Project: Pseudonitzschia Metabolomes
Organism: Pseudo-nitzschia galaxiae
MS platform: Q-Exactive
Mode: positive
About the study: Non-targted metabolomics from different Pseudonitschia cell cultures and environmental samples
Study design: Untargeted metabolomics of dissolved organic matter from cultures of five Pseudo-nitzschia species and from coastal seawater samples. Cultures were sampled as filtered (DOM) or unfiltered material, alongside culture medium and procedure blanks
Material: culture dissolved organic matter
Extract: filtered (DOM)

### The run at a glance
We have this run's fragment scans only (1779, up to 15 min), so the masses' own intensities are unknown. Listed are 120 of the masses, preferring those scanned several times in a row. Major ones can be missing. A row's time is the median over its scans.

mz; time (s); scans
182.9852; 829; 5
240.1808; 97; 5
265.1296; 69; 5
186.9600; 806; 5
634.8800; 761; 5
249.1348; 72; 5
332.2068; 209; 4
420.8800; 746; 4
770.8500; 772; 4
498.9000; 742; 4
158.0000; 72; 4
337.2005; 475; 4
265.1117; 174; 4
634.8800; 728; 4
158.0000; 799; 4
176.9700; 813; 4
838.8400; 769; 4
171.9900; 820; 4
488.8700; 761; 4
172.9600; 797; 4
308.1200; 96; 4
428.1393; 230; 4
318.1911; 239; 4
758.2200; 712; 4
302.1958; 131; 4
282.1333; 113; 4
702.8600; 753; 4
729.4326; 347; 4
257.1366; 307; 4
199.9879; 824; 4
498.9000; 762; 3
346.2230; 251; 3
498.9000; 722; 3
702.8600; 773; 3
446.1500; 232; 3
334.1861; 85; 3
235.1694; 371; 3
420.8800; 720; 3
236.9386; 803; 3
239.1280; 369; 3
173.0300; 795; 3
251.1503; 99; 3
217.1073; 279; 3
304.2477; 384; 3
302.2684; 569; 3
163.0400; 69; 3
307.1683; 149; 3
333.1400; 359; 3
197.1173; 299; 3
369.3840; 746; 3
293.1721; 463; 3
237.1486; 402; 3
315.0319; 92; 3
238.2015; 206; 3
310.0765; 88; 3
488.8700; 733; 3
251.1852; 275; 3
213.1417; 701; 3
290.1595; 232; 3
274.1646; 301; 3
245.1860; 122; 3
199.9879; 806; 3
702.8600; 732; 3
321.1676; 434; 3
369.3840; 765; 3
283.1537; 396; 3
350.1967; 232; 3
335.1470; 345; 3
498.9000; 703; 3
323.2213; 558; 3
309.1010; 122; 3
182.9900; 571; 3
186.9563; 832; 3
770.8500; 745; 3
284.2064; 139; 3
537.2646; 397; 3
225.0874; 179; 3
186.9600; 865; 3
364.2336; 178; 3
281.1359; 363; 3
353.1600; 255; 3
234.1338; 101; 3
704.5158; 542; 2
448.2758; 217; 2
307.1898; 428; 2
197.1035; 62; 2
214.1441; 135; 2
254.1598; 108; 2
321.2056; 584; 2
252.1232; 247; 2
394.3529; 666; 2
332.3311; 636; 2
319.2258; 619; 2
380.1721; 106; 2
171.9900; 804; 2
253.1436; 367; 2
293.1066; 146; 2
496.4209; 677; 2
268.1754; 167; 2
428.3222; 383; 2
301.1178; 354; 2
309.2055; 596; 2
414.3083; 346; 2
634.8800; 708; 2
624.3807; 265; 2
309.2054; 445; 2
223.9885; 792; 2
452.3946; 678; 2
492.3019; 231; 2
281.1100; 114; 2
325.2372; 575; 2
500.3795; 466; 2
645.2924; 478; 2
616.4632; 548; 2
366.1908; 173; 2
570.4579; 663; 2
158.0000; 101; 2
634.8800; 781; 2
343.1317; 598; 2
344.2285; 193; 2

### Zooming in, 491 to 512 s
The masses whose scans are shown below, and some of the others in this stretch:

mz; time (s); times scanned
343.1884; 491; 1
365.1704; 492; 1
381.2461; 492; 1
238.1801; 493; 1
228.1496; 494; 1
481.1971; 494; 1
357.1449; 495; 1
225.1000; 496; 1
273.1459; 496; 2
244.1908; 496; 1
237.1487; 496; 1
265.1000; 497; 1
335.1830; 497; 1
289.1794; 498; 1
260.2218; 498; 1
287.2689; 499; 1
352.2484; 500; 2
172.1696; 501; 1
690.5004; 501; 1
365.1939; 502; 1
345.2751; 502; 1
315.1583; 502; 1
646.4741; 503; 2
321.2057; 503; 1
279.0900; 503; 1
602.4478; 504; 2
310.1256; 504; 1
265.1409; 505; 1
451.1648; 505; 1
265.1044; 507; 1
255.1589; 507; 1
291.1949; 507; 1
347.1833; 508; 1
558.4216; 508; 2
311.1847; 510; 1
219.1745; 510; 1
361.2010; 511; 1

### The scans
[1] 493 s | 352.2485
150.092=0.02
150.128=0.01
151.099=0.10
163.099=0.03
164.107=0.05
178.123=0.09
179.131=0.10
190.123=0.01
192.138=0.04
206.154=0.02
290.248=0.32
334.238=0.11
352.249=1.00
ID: Composition C20H34NO4+; not identified further. Estimated probability 1.00.
Peak assignments:
m/z 352.249 precursor
m/z 334.238 C20H32NO3+ (loss of H2O)
m/z 290.248 C19H32NO+ (loss of CH2O3)
m/z 206.154 C13H20NO+ (loss of C7H14O3)
m/z 192.138 C12H18NO+ (loss of C8H16O3)
m/z 190.123 C12H16NO+ (loss of C8H18O3)
m/z 179.131 C11H17NO+•
m/z 178.123 C11H16NO+ (loss of C9H18O3)
m/z 164.107 C10H14NO+ (loss of C10H20O3)
m/z 151.099 C9H13NO+•
m/z 150.128 C10H16N+
m/z 150.092 C9H12NO+

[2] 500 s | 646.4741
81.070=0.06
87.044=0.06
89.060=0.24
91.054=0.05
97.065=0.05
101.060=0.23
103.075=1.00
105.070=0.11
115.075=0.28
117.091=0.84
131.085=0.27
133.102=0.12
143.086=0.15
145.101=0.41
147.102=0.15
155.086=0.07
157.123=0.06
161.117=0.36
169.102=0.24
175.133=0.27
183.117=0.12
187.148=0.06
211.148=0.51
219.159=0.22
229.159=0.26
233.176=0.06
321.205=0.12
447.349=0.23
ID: C31H68NO12+; most likely C31H64O12 as [M+NH4]+. No structure assigned. This scan alone may not settle the call. Estimated probability 0.77.
Peak assignments:
m/z 321.205 C19H29O4+
m/z 233.176 C12H25O4+
m/z 229.159 C16H21O+
m/z 219.159 C11H23O4+
m/z 211.148 C16H19+
m/z 187.148 C14H19+
m/z 183.117 C14H15+
m/z 175.133 C9H19O3+
m/z 169.102 C13H13+
m/z 161.117 C8H17O3+
m/z 157.123 C9H17O2+
m/z 155.086 C12H11+
m/z 147.102 C7H15O3+
m/z 145.101 C11H13+
m/z 143.086 C11H11+
m/z 133.102 C10H13+
m/z 131.085 C10H11+
m/z 117.091 C6H13O2+
m/z 115.075 C6H11O2+
m/z 105.070 C8H9+
m/z 103.075 C5H11O2+
m/z 101.060 C5H9O2+
m/z 97.065 C6H9O+
m/z 91.054 C7H7+
m/z 89.060 C4H9O2+
m/z 87.044 C4H7O2+
m/z 81.070 C6H9+

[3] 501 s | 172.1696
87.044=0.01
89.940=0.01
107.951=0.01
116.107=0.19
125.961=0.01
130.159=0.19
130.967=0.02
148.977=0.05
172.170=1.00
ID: Tentatively N,N-Dibutylacetamide, CCCCN(CCCC)C(C)=O (C10H21NO, [M+H]+). Estimated probability 0.65. Likely class: Carboxylic acids and derivatives.
Peak assignments:
m/z 172.170 precursor
m/z 130.159 C8H20N+ (loss of C2H2O)
m/z 116.107 C6H14NO+ (loss of C4H8)
Structure candidates for C10H21NO [M+H]+, most likely first:
N,N-Dibutylacetamide, CCCCN(CCCC)C(C)=O: 0.65
other: 0.35

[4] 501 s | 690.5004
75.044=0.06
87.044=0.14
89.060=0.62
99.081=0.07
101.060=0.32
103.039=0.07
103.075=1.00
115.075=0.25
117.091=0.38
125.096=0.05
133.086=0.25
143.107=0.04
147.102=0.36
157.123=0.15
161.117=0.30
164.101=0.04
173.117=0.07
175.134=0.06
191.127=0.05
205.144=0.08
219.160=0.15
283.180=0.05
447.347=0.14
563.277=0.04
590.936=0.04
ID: C33H72NO13+; most likely C33H68O13 as [M+NH4]+. No structure assigned. Estimated probability 0.76.
Peak assignments:
m/z 219.160 C11H23O4+
m/z 205.144 C10H21O4+
m/z 191.127 C9H19O4+
m/z 175.134 C9H19O3+
m/z 173.117 C9H17O3+
m/z 161.117 C8H17O3+
m/z 157.123 C9H17O2+
m/z 147.102 C7H15O3+
m/z 143.107 C8H15O2+
m/z 133.086 C6H13O3+
m/z 125.096 C8H13O+
m/z 117.091 C6H13O2+
m/z 115.075 C6H11O2+
m/z 103.075 C5H11O2+
m/z 103.039 C4H7O3+
m/z 101.060 C5H9O2+
m/z 99.081 C6H11O+
m/z 89.060 C4H9O2+
m/z 87.044 C4H7O2+
m/z 75.044 C3H7O2+

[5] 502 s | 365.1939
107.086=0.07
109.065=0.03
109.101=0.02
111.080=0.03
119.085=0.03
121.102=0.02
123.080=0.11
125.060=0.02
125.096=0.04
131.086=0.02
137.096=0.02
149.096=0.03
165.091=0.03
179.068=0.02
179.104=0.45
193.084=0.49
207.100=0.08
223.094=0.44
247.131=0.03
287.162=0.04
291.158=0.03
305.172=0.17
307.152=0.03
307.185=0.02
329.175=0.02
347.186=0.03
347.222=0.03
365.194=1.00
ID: C18H30NaO6+; most likely C18H30O6 as [M+Na]+. No structure assigned. Estimated probability 0.78.
Peak assignments:
m/z 365.194 precursor
m/z 307.152 C15H24NaO5+ (loss of C3H6O)
m/z 305.172 C16H26NaO4+ (loss of C2H4O2)
m/z 287.162 C16H24NaO3+ (loss of C2H6O3)
m/z 247.131 C13H20NaO3+ (loss of C5H10O3)
m/z 223.094 C10H16NaO4+ (loss of C8H14O2)
m/z 207.100 C10H16NaO3+ (loss of C8H14O3)
m/z 193.084 C9H14NaO3+ (loss of C9H16O3)
m/z 179.104 C9H16NaO2+ (loss of C9H14O4)
m/z 179.068 C8H12NaO3+ (loss of C10H18O3)
m/z 165.091 C10H13O2+
m/z 149.096 C10H13O+
m/z 137.096 C9H13O+
m/z 131.086 C10H11+
m/z 125.096 C8H13O+
m/z 125.060 C7H9O2+
m/z 123.080 C8H11O+
m/z 121.102 C9H13+
m/z 119.085 C9H11+
m/z 111.080 C7H11O+
m/z 109.101 C8H13+
m/z 109.065 C7H9O+
m/z 107.086 C8H11+

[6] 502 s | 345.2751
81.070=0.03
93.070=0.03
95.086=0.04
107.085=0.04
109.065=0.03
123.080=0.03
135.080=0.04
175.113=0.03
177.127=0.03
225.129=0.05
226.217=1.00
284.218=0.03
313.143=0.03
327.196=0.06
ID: C18H37N2O4+; most likely C18H36N2O4 as [M+H]+. No structure assigned. Estimated probability 0.84. Likely class: Carboxylic acids and derivatives.
Peak assignments:
m/z 226.217 C14H28NO+ (loss of C4H9NO3)
m/z 107.085 C8H11+
m/z 95.086 C7H11+
Structure candidates for C18H36N2O4 [M+H]+, most likely first:
CCCCCCCCCCCC(=O)NCCN(CCO)CC(=O)O: 0.41
other: 0.59

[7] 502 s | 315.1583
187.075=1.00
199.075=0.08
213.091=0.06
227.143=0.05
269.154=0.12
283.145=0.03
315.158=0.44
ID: Tentatively CC(=O)c1ccc2c(c1)C(=O)CC1C(C)(C(=O)O)CCCC21C (C19H22O4, [M+H]+). Estimated probability 0.58. Likely class: Prenol lipids.
Peak assignments:
m/z 315.158 precursor
m/z 269.154 C18H21O2+ (loss of CH2O2)
m/z 227.143 C16H19O+ (loss of C3H4O3)
m/z 213.091 C14H13O2+ (loss of C5H10O2)
m/z 199.075 C13H11O2+ (loss of C6H12O2)
m/z 187.075 C12H11O2+ (loss of C7H12O2)
Structure candidates for C19H22O4 [M+H]+, most likely first:
CC(=O)c1ccc2c(c1)C(=O)CC1C(C)(C(=O)O)CCCC21C: 0.58
other: 0.42

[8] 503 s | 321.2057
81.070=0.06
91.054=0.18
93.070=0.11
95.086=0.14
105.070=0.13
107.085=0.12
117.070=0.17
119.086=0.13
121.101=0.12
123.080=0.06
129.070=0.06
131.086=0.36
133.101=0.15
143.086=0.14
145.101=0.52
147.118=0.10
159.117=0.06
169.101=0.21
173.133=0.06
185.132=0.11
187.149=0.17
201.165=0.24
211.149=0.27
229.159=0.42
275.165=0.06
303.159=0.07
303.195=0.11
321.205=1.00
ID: C19H29O4+; most likely C19H28O4 as [M+H]+. No structure assigned. Estimated probability 0.79.
Peak assignments:
m/z 321.205 precursor
m/z 303.195 C19H27O3+ (loss of H2O)
m/z 275.165 C17H23O3+ (loss of C2H6O)
m/z 229.159 C16H21O+ (loss of C3H8O3)
m/z 211.149 C16H19+
m/z 201.165 C15H21+ (loss of C4H8O4)
m/z 187.149 C14H19+ (loss of C5H10O4)
m/z 185.132 C14H17+ (loss of C5H12O4)
m/z 173.133 C13H17+ (loss of C6H12O4)
m/z 169.101 C13H13+
m/z 159.117 C12H15+ (loss of C7H14O4)
m/z 147.118 C11H15+ (loss of C8H14O4)
m/z 145.101 C11H13+ (loss of C8H16O4)
m/z 143.086 C11H11+ (loss of C8H18O4)
m/z 133.101 C10H13+ (loss of C9H16O4)
m/z 131.086 C10H11+ (loss of C9H18O4)
m/z 129.070 C10H9+ (loss of C9H20O4)
m/z 123.080 C8H11O+ (loss of C11H18O3)
m/z 121.101 C9H13+
m/z 119.086 C9H11+
m/z 117.070 C9H9+
m/z 107.085 C8H11+
m/z 105.070 C8H9+
m/z 95.086 C7H11+
m/z 93.070 C7H9+
m/z 91.054 C7H7+
m/z 81.070 C6H9+

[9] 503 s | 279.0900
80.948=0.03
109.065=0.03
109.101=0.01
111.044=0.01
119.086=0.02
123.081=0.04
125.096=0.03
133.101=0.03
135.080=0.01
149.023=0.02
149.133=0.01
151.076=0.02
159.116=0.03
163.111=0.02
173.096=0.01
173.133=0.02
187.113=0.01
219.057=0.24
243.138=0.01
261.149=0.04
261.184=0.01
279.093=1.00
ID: By mass alone: 159.116 C12H15+, 151.076 C9H11O2+, 133.101 C10H13+, 125.096 C8H13O+, 119.086 C9H11+, 109.101 C8H13+, 109.065 C7H9O+. Ranked ion formulas (unconfirmed): C14H16ClN2O2+ 0.49. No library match.

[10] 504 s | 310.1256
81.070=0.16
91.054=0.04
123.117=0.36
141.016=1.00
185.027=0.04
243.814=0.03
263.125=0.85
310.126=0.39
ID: Tentative composition C13H21NNaO6+. Estimated probability 0.62.
Peak assignments:
m/z 310.126 precursor
m/z 141.016 C4H6NaO4+ (loss of C9H15NO2)
m/z 123.117 C9H15+ (loss of C4H6NNaO6)
m/z 81.070 C6H9+

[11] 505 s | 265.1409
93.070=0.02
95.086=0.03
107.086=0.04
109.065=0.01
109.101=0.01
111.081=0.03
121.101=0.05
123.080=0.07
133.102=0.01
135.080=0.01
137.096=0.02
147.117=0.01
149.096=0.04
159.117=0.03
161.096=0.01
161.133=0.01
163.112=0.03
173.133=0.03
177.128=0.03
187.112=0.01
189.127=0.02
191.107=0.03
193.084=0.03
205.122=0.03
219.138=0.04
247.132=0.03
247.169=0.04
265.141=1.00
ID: Tentative composition C13H22NaO4+. This ion alone may not settle the call. Estimated probability 0.79.
Peak assignments:
m/z 265.141 precursor
m/z 205.122 C13H17O2+
m/z 193.084 C9H14NaO3+ (loss of C4H8O)
m/z 191.107 C12H15O2+
m/z 189.127 C13H17O+
m/z 187.112 C13H15O+
m/z 177.128 C12H17O+
m/z 173.133 C13H17+
m/z 163.112 C11H15O+
m/z 161.133 C12H17+
m/z 161.096 C11H13O+
m/z 159.117 C12H15+
m/z 149.096 C10H13O+
m/z 147.117 C11H15+
m/z 137.096 C9H13O+ (loss of C4H9NaO3)
m/z 135.080 C9H11O+
m/z 133.102 C10H13+
m/z 123.080 C8H11O+ (loss of C5H11NaO3)
m/z 121.101 C9H13+ (loss of C4H9NaO4)
m/z 111.081 C7H11O+ (loss of C6H11NaO3)
m/z 109.101 C8H13+ (loss of C5H9NaO4)
m/z 109.065 C7H9O+ (loss of C6H13NaO3)
m/z 107.086 C8H11+ (loss of C5H11NaO4)
m/z 95.086 C7H11+ (loss of C6H11NaO4)
m/z 93.070 C7H9+ (loss of C6H13NaO4)

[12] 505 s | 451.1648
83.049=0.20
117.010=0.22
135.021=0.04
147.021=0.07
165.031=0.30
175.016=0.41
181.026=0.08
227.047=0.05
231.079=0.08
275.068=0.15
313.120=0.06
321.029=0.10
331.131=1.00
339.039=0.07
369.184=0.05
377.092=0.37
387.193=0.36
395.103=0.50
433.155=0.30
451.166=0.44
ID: Neutral losses: H2O to 433.155, C4H8 to 395.103. Ranked ion formulas (unconfirmed): C19H33O8P2+ 0.65. Top candidate: [M+H]+ of C19H32O8P2. If C19H33O8P2+: fragment formulas: 433.155 C19H31O7P2+, 395.103 C15H25O8P2+, 377.092 C15H23O7P2+, 369.184 C19H30O5P+, 339.039 C11H17O8P2+, 321.029 C11H15O7P2+, 313.120 C15H22O5P+, 231.079 C10H16O4P+, 227.047 C10H12O4P+, 181.026 C5H10O5P+, 175.016 C6H8O4P+, 165.031 C5H10O4P+, 147.021 C5H8O3P+, 135.021 C4H8O3P+, 83.049 C5H7O+. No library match.

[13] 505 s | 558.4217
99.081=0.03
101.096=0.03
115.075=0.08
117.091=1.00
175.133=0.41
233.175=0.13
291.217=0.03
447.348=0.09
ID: Tentatively PPG (9), CC(O)COC(C)COC(C)COC(C)COC(C)COC(C)COC(C)COC(C)COC(C)CO (C27H56O10, [M+NH4]+). Estimated probability 0.67. Likely class: Organooxygen compounds.
Peak assignments:
m/z 233.175 C12H25O4+
m/z 175.133 C9H19O3+
m/z 117.091 C6H13O2+
m/z 115.075 C6H11O2+
Structure candidates for C27H56O10 [M+NH4]+, most likely first:
PPG (9), CC(O)COC(C)COC(C)COC(C)COC(C)COC(C)COC(C)COC(C)COC(C)CO: 0.67
other: 0.33

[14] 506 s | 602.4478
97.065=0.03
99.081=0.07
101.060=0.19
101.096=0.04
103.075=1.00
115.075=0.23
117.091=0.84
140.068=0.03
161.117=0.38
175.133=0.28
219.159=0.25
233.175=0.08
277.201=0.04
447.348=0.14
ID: C29H64NO11+; most likely C29H60O11 as [M+NH4]+. No structure assigned. Estimated probability 0.98.
Peak assignments:
m/z 233.175 C12H25O4+
m/z 219.159 C11H23O4+
m/z 175.133 C9H19O3+
m/z 161.117 C8H17O3+
m/z 117.091 C6H13O2+
m/z 115.075 C6H11O2+
m/z 103.075 C5H11O2+
m/z 101.060 C5H9O2+
m/z 99.081 C6H11O+

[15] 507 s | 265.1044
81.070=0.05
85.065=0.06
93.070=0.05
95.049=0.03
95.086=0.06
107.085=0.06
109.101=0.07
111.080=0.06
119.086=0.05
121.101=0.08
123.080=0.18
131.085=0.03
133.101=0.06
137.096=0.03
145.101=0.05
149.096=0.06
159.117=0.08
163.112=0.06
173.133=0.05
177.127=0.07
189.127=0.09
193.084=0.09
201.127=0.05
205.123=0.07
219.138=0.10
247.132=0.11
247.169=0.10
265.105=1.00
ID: Tentative composition C12H18NaO5+. Estimated probability 0.55.
Peak assignments:
m/z 265.105 precursor
m/z 193.084 C9H14NaO3+ (loss of C3H4O2)
m/z 163.112 C11H15O+ (loss of CH3NaO4)
m/z 149.096 C10H13O+ (loss of C2H5NaO4)
m/z 145.101 C11H13+
m/z 137.096 C9H13O+ (loss of C3H5NaO4)
m/z 133.101 C10H13+ (loss of C2H5NaO5)
m/z 131.085 C10H11+
m/z 123.080 C8H11O+ (loss of C4H7NaO4)
m/z 121.101 C9H13+ (loss of C3H5NaO5)
m/z 119.086 C9H11+ (loss of C3H7NaO5)
m/z 111.080 C7H11O+ (loss of C5H7NaO4)
m/z 109.101 C8H13+ (loss of C4H5NaO5)
m/z 107.085 C8H11+ (loss of C4H7NaO5)
m/z 95.086 C7H11+ (loss of C5H7NaO5)
m/z 95.049 C6H7O+ (loss of C6H11NaO4)
m/z 93.070 C7H9+ (loss of C5H9NaO5)
m/z 85.065 C5H9O+ (loss of C7H9NaO4)
m/z 81.070 C6H9+ (loss of C6H9NaO5)

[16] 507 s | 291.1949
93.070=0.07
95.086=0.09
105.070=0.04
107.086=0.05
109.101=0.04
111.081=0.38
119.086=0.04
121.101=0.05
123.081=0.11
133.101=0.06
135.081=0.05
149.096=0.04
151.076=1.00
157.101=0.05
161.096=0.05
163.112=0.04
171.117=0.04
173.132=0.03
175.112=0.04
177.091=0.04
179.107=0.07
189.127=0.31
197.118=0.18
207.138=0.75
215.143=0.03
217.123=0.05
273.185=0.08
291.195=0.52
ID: Composition C18H27O3+; not identified further. Estimated probability 0.99.
Peak assignments:
m/z 291.195 precursor
m/z 273.185 C18H25O2+ (loss of H2O)
m/z 217.123 C14H17O2+ (loss of C4H10O)
m/z 207.138 C13H19O2+ (loss of C5H8O)
m/z 197.118 C11H17O3+ (loss of C7H10)
m/z 189.127 C13H17O+ (loss of C5H10O2)
m/z 179.107 C11H15O2+ (loss of C7H12O)
m/z 163.112 C11H15O+ (loss of C7H12O2)
m/z 161.096 C11H13O+ (loss of C7H14O2)
m/z 157.101 C12H13+ (loss of C6H14O3)
m/z 151.076 C9H11O2+ (loss of C9H16O)
m/z 135.081 C9H11O+ (loss of C9H16O2)
m/z 133.101 C10H13+ (loss of C8H14O3)
m/z 123.081 C8H11O+ (loss of C10H16O2)
m/z 121.101 C9H13+ (loss of C9H14O3)
m/z 111.081 C7H11O+ (loss of C11H16O2)
m/z 109.101 C8H13+ (loss of C10H14O3)
m/z 107.086 C8H11+ (loss of C10H16O3)
m/z 105.070 C8H9+ (loss of C10H18O3)
m/z 95.086 C7H11+ (loss of C11H16O3)
m/z 93.070 C7H9+ (loss of C11H18O3)

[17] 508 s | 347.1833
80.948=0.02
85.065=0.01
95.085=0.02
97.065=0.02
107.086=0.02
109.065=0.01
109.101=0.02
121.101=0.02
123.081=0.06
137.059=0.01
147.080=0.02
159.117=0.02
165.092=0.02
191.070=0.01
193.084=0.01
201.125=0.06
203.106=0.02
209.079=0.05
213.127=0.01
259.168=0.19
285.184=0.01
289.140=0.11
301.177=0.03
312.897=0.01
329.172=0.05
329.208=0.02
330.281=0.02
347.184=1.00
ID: C18H28NaO5+; most likely C18H28O5 as [M+Na]+. No structure assigned. Estimated probability 0.75.
Peak assignments:
m/z 347.184 precursor
m/z 329.172 C18H26NaO4+ (loss of H2O)
m/z 301.177 C17H26NaO3+ (loss of CH2O2)
m/z 285.184 C17H26NaO2+ (loss of CH2O3)
m/z 259.168 C15H24NaO2+ (loss of C3H4O3)
m/z 213.127 C15H17O+
m/z 209.079 C9H14NaO4+ (loss of C9H14O)
m/z 203.106 C13H15O2+
m/z 201.125 C12H18NaO+ (loss of C6H10O4)
m/z 193.084 C9H14NaO3+ (loss of C9H14O2)
m/z 191.070 C11H11O3+
m/z 165.092 C10H13O2+ (loss of C8H15NaO3)
m/z 159.117 C12H15+ (loss of C6H13NaO5)
m/z 147.080 C10H11O+
m/z 137.059 C8H9O2+
m/z 123.081 C8H11O+
m/z 121.101 C9H13+
m/z 109.101 C8H13+
m/z 109.065 C7H9O+
m/z 107.086 C8H11+
m/z 97.065 C6H9O+
m/z 95.085 C7H11+
m/z 85.065 C5H9O+

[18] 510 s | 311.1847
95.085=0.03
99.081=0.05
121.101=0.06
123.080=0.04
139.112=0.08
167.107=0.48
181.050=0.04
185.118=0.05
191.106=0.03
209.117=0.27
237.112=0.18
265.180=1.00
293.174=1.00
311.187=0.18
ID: C17H27O5+; most likely C17H26O5 as [M+H]+. No structure assigned. Estimated probability 0.85.
Peak assignments:
m/z 311.187 precursor
m/z 293.174 C17H25O4+ (loss of H2O)
m/z 265.180 C16H25O3+ (loss of CH2O2)
m/z 237.112 C13H17O4+ (loss of C4H10O)
m/z 209.117 C12H17O3+ (loss of C5H10O2)
m/z 185.118 C10H17O3+ (loss of C7H10O2)
m/z 167.107 C10H15O2+ (loss of C7H12O3)
m/z 139.112 C9H15O+ (loss of C8H12O4)
m/z 121.101 C9H13+ (loss of C8H14O5)
m/z 99.081 C6H11O+

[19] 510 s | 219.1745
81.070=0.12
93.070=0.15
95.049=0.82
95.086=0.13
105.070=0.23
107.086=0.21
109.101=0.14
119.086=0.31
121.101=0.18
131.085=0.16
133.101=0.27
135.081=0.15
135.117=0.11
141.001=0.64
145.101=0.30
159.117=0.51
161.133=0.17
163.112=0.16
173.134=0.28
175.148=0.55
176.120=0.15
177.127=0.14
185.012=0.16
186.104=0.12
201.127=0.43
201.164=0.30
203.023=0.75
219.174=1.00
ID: Composition C15H23O+; not identified further. Estimated probability 0.97.
Peak assignments:
m/z 219.174 precursor
m/z 201.164 C15H21+ (loss of H2O)
m/z 177.127 C12H17O+ (loss of C3H6)
m/z 176.120 C12H16O+•
m/z 175.148 C13H19+ (loss of C2H4O)
m/z 163.112 C11H15O+ (loss of C4H8)
m/z 161.133 C12H17+ (loss of C3H6O)
m/z 159.117 C12H15+ (loss of C3H8O)
m/z 145.101 C11H13+ (loss of C4H10O)
m/z 135.117 C10H15+ (loss of C5H8O)
m/z 135.081 C9H11O+ (loss of C6H12)
m/z 133.101 C10H13+ (loss of C5H10O)
m/z 131.085 C10H11+ (loss of C5H12O)
m/z 121.101 C9H13+ (loss of C6H10O)
m/z 119.086 C9H11+ (loss of C6H12O)
m/z 109.101 C8H13+ (loss of C7H10O)
m/z 107.086 C8H11+ (loss of C7H12O)
m/z 105.070 C8H9+ (loss of C7H14O)
m/z 95.086 C7H11+ (loss of C8H12O)
m/z 95.049 C6H7O+ (loss of C9H16)
m/z 93.070 C7H9+ (loss of C8H14O)
m/z 81.070 C6H9+ (loss of C9H14O)

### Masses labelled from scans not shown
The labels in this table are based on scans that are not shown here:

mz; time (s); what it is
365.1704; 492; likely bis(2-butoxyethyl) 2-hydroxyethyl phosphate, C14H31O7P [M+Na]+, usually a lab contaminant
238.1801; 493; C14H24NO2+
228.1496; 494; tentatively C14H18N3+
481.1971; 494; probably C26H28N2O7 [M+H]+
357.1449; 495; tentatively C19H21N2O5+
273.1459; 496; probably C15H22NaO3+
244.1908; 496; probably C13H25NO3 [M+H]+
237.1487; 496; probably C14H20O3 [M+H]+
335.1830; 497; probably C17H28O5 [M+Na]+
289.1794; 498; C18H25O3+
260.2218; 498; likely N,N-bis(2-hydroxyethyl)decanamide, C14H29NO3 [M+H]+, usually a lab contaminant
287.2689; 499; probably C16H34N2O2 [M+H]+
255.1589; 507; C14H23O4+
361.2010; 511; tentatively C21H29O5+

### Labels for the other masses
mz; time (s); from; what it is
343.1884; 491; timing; probably [M+H]+ of the molecule that gives 365.1704 (likely bis(2-butoxyethyl) 2-hydroxyethyl phosphate), usually a lab contaminant
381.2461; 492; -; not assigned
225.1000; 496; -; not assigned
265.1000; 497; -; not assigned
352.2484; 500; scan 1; C20H34NO4+
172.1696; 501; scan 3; tentatively N,N-Dibutylacetamide, C10H21NO [M+H]+, usually a lab contaminant
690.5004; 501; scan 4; probably C33H68O13 [M+NH4]+
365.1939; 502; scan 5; probably C18H30O6 [M+Na]+
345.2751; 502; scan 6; probably C18H36N2O4 [M+H]+
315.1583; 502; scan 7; tentatively CC(=O)c1ccc2c(c1)C(=O)CC1C(C)(C(=O)O)CCCC21C, C19H22O4 [M+H]+
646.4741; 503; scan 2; probably C31H64O12 [M+NH4]+
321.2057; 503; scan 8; probably C19H28O4 [M+H]+
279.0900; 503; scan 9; not assigned
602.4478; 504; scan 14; probably C29H60O11 [M+NH4]+
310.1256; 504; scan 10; tentatively C13H21NNaO6+
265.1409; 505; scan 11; tentatively C13H22NaO4+
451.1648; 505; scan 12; not assigned
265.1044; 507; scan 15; tentatively C12H18NaO5+
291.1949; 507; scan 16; C18H27O3+
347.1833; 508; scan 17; probably C18H28O5 [M+Na]+
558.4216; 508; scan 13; tentatively PPG (9), C27H56O10 [M+NH4]+, usually a lab contaminant
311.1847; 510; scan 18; probably C17H26O5 [M+H]+
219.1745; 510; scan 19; C15H23O+

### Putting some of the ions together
- At 492 s, 2 masses probably come from one molecule, likely bis(2-butoxyethyl) 2-hydroxyethyl phosphate (C14H31O7P), usually a lab contaminant: 365.1704 [M+Na]+ and 343.1884 [M+H]+.